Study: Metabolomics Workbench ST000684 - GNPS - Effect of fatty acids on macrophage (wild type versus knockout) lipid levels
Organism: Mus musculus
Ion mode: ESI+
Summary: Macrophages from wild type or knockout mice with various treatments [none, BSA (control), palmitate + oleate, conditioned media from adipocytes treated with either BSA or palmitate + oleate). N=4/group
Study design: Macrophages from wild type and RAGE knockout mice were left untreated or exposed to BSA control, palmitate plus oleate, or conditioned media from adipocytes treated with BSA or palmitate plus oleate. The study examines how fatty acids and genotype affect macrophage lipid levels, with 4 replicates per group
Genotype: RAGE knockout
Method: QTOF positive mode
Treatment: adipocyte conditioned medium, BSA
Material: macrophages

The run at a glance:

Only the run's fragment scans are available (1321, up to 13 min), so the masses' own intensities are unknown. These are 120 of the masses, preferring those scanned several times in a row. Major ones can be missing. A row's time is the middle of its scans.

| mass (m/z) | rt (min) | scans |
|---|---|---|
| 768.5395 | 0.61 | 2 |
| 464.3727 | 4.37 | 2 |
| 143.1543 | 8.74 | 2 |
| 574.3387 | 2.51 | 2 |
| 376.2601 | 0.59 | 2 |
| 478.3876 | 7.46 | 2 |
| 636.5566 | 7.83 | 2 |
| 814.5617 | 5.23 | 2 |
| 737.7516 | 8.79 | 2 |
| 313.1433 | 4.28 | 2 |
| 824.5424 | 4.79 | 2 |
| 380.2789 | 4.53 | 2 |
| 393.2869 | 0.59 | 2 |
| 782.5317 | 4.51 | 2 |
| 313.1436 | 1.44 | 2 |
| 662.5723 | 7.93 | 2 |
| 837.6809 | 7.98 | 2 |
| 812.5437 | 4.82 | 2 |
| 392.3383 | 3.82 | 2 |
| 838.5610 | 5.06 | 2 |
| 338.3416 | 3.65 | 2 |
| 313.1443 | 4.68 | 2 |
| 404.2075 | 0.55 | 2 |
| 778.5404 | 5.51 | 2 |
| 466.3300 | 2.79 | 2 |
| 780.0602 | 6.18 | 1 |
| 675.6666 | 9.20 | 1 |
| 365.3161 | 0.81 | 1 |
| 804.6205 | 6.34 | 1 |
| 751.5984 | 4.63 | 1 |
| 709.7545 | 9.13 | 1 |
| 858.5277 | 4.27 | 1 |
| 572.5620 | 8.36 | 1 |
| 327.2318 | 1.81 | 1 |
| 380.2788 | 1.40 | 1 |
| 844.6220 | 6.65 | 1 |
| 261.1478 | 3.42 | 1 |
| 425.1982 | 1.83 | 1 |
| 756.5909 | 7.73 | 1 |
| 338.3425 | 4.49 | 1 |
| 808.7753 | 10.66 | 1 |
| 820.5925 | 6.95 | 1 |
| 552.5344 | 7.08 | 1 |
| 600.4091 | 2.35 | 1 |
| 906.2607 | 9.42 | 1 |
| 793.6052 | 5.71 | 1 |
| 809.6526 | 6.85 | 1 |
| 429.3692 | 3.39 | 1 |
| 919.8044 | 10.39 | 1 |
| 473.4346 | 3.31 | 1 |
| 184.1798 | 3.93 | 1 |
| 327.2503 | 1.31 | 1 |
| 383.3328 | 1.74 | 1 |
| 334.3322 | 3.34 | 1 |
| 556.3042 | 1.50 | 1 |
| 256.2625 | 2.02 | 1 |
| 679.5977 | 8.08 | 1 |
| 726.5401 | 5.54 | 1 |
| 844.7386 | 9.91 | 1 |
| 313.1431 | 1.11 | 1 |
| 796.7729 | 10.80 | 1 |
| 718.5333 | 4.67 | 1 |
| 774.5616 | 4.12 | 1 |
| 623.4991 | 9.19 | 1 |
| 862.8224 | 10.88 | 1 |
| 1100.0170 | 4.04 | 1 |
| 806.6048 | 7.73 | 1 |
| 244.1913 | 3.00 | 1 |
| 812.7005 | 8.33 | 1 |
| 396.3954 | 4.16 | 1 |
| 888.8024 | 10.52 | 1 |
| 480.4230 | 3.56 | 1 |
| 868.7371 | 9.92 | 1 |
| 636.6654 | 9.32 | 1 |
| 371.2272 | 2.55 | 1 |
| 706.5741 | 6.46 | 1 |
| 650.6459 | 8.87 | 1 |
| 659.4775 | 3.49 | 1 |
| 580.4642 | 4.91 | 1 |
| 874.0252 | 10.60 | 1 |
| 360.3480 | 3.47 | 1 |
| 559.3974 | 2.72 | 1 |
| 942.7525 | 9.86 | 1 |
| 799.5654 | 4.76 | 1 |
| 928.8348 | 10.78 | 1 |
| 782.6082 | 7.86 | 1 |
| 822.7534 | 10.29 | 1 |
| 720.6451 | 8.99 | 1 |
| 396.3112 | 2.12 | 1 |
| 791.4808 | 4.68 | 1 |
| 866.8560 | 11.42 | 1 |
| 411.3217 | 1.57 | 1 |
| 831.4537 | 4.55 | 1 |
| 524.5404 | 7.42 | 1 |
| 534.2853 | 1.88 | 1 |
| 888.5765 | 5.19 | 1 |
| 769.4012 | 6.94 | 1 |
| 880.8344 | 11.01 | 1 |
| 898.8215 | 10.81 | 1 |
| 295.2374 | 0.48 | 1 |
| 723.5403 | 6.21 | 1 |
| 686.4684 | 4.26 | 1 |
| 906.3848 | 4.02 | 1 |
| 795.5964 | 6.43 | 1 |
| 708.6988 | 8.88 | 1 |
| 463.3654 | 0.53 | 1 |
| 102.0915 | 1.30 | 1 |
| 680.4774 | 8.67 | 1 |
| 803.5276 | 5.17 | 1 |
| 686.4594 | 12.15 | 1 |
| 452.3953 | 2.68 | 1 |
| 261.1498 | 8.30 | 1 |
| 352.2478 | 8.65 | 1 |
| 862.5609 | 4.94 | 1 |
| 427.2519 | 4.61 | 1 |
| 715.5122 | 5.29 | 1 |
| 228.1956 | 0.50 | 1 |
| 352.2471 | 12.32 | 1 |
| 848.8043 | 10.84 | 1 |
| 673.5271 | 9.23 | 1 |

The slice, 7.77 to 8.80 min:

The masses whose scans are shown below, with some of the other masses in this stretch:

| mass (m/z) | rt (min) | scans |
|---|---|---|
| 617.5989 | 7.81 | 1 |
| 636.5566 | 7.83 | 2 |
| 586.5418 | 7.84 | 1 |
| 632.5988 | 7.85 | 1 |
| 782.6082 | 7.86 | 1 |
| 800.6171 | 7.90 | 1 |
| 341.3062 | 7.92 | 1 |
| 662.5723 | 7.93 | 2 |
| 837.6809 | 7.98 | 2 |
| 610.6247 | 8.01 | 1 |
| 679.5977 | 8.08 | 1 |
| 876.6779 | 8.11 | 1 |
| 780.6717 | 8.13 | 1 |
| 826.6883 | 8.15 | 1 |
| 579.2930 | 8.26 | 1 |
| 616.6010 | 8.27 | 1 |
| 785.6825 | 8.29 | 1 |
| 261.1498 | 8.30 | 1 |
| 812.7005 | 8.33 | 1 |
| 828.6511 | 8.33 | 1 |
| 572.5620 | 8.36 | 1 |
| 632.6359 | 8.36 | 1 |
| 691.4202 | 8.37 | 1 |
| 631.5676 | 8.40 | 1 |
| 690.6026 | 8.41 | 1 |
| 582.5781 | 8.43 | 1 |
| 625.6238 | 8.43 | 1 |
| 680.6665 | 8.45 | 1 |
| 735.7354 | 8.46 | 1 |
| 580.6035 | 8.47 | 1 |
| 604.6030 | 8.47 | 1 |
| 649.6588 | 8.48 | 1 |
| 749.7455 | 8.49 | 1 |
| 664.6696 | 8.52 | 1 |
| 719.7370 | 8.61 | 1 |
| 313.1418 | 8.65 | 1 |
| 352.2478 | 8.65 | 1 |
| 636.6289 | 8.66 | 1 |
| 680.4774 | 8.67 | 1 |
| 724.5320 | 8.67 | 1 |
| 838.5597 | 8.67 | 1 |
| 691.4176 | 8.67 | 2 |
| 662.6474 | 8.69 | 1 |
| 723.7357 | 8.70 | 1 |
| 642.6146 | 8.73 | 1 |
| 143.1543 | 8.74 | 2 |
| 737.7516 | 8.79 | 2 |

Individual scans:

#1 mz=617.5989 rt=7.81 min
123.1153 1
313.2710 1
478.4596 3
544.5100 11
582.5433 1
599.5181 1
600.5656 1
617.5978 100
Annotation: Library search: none. Candidate ion formulas, none certain: C40H77N2O2+, score 0.47.

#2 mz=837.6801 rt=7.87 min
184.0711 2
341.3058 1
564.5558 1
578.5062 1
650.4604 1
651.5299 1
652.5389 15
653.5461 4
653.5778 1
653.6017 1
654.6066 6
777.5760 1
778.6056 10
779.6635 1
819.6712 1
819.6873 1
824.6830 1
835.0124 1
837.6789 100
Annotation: C47H95N2NaO6P+; most likely C47H95N2O6P as [M+Na]+. No structure assigned.
Peak assignments:
- 778.6056 = C44H86NNaO6P+ (loss of C3H9N)
- 779.6635 = C46H93NaO5P+ (loss of CH2N2O)
- 837.6789 = C47H95N2NaO6P+ precursor

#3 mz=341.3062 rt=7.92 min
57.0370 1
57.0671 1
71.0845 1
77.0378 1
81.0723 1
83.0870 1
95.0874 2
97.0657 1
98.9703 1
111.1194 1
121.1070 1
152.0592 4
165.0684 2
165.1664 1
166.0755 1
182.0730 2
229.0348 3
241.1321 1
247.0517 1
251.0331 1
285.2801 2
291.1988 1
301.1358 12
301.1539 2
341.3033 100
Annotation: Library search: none. No formula scored well. Low-mass fragments fit 97.0657 C6H9O+, 71.0845 C5H11+.

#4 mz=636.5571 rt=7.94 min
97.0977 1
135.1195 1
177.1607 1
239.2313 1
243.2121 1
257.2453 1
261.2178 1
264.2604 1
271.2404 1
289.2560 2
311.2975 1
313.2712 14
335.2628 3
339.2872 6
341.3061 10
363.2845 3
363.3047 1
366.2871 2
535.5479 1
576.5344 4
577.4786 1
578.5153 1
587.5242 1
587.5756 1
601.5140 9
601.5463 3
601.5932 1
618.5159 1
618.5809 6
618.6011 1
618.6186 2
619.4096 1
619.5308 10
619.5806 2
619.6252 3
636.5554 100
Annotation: Composition C39H74NO5+; not identified further.

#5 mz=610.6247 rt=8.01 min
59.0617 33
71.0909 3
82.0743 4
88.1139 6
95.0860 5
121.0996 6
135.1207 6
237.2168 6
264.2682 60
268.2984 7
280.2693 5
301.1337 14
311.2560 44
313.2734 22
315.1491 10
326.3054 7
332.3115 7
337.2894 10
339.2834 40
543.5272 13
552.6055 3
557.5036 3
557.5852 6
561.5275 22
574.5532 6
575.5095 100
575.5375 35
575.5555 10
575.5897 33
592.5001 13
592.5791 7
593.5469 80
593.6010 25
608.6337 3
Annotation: Ion formula probably C38H80N3O2+. This ion alone may not settle the call.

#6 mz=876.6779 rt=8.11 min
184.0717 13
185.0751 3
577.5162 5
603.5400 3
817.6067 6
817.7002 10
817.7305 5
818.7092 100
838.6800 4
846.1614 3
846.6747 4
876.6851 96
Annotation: Ion formula probably C52H95NO7P+. This ion alone may not settle the call.

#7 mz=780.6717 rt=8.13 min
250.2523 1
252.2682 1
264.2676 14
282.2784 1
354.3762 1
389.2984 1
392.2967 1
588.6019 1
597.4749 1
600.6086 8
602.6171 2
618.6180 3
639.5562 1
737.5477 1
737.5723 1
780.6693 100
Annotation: Composition C47H90NO7+; not identified further.
Peak assignments:
- 250.2523 = C17H32N+
- 252.2682 = C17H34N+
- 264.2676 = C18H34N+
- 282.2784 = C18H36NO+
- 392.2967 = C27H38NO+
- 597.4749 = C35H65O7+
- 600.6086 = C41H78NO+
- 618.6180 = C41H80NO2+
- 639.5562 = C39H75O6+
- 780.6693 = C47H90NO7+ precursor

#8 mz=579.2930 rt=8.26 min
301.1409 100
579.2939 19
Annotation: Ion formula probably C32H44NaO8+. A better scan would help confirm this.
Peak assignments:
- 301.1409 = C16H22NaO4+
- 579.2939 = C32H44NaO8+ precursor

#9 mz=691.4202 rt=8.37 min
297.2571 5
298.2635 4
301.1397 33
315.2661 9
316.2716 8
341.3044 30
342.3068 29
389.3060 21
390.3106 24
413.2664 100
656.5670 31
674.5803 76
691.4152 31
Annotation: Ion formula probably C40H60NaO8+. A better scan would help confirm this.
Chance of each structure for C40H60O8 [M+Na]+:
- CCC(C)C(=O)c1c(O)c(CC=C(C)C)c(O)c(C(CCCCC(C)C)c2c(O)c(CC=C(C)C)c(O)c(C(O)C(C)CC)c2O)c1O (in silico) 11%
- none of these 89%
Peak assignments:
- 301.1397 = C16H22NaO4+
- 341.3044 = C21H41O3+
- 389.3060 = C25H41O3+
- 691.4152 = C40H60NaO8+ precursor

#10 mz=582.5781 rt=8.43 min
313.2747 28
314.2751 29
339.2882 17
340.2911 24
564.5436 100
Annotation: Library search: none. Candidate ion formulas, none certain: C37H76NO3+, score 0.19.

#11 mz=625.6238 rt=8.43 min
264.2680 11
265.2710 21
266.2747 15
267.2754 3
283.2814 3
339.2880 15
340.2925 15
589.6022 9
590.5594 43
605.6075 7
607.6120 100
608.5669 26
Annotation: A weak lead: Cer 39:1;O2, C39H77NO3, [M+NH4]+.
Peak assignments:
- 264.2680 = C18H34N+
- 339.2880 = C21H39O3+
- 589.6022 = C39H77N2O+ (loss of 2 H2O)
- 607.6120 = C39H79N2O2+ (loss of H2O)

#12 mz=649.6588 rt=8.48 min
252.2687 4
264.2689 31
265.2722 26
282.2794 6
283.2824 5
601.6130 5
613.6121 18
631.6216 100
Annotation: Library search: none. Candidate ion formulas, none certain: C42H85N2O2+, score 0.18.

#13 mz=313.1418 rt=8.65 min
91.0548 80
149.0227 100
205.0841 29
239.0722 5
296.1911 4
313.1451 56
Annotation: Likely Benzyl butyl phthalate, CCCCOC(=O)c1ccccc1C(=O)OCc1ccccc1 or a close isomer (C19H20O4, [M+H]+). Likely class: Benzene and substituted derivatives.
Chance of each structure for C19H20O4 [M+H]+:
- Benzyl butyl phthalate, CCCCOC(=O)c1ccccc1C(=O)OCc1ccccc1 45%
- none of these 55%
Peak assignments:
- 91.0548 = C7H7+
- 149.0227 = C8H5O3+
- 313.1451 = C19H21O4+ precursor

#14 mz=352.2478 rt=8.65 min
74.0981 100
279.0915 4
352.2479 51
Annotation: Composition C20H34NO4+; not identified further. A better scan would help confirm this.

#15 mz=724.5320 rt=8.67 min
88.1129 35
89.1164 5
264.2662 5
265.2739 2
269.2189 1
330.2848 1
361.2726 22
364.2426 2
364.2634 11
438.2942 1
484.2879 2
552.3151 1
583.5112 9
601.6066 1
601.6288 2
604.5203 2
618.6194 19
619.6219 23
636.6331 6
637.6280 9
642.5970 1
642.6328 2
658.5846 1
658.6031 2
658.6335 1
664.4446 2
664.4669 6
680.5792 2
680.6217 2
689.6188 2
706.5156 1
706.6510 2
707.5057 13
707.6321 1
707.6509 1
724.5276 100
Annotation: Ion formula probably C41H75NO7P+.
Peak assignments:
- 88.1129 = C5H14N+
- 361.2726 = C23H37O3+
- 583.5112 = C39H67O3+
- 664.4669 = C38H67NO6P+ (loss of C3H8O)
- 724.5276 = C41H75NO7P+ precursor

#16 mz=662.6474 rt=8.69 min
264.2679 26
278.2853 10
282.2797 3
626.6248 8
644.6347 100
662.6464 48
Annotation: A weak lead: Cer 43:2;O2, C43H83NO3, [M+H]+.
Peak assignments:
- 264.2679 = C18H34N+
- 278.2853 = C19H36N+
- 626.6248 = C43H80NO+ (loss of 2 H2O)
- 644.6347 = C43H82NO2+ (loss of H2O)
- 662.6464 = C43H84NO3+ precursor

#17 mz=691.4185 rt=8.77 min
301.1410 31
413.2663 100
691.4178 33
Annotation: Ion formula probably C40H60NaO8+.
Peak assignments:
- 301.1410 = C16H22NaO4+
- 691.4178 = C40H60NaO8+ precursor

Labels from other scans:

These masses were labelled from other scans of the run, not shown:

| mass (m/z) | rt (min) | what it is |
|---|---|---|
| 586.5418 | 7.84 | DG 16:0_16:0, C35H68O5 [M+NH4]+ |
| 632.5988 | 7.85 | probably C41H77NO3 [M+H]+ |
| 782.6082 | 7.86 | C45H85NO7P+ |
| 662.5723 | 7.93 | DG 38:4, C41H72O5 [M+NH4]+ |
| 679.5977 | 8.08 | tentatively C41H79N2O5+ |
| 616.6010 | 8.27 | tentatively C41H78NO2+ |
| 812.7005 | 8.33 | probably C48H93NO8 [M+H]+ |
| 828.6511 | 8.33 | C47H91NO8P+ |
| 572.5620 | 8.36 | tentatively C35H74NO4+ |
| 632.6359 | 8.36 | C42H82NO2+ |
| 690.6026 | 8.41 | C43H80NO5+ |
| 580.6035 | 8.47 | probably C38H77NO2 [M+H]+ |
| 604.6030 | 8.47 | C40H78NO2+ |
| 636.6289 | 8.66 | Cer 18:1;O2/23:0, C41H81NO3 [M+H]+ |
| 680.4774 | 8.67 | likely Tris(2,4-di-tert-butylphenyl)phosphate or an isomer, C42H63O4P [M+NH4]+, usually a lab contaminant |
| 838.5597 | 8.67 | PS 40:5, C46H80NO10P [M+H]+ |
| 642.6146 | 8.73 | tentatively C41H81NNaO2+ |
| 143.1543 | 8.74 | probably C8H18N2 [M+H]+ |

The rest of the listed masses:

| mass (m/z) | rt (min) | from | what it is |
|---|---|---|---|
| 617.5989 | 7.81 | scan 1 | unlabelled |
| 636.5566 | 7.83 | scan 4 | probably C39H74NO5+ |
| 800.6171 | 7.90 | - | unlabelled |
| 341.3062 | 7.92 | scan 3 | unlabelled |
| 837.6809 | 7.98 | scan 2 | probably C47H95N2O6P [M+Na]+ |
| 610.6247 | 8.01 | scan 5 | tentatively C38H80N3O2+ |
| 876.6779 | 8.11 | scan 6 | tentatively C52H95NO7P+ |
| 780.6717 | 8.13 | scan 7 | C47H90NO7+ |
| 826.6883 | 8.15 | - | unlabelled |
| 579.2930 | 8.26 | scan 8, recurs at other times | tentatively C32H44NaO8+ (perhaps background, or a peak's tail) |
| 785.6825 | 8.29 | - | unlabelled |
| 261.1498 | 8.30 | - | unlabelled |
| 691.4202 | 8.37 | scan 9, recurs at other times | tentatively C40H60NaO8+ (perhaps background, or a peak's tail) |
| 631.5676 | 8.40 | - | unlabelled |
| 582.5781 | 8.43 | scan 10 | unlabelled |
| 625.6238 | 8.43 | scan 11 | tentatively Cer 39:1;O2, C39H77NO3 [M+NH4]+ |
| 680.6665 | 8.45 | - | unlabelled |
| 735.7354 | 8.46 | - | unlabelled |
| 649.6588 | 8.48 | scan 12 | unlabelled |
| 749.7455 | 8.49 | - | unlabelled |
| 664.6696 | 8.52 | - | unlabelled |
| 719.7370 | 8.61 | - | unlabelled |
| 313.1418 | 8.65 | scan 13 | likely Benzyl butyl phthalate or an isomer, C19H20O4 [M+H]+, usually a lab contaminant |
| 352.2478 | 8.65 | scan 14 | probably C20H34NO4+ |
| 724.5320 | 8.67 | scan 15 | tentatively C41H75NO7P+ |
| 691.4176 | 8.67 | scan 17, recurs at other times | tentatively C40H60NaO8+ (perhaps background, or a peak's tail) |
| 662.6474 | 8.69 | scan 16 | tentatively Cer 43:2;O2, C43H83NO3 [M+H]+ |
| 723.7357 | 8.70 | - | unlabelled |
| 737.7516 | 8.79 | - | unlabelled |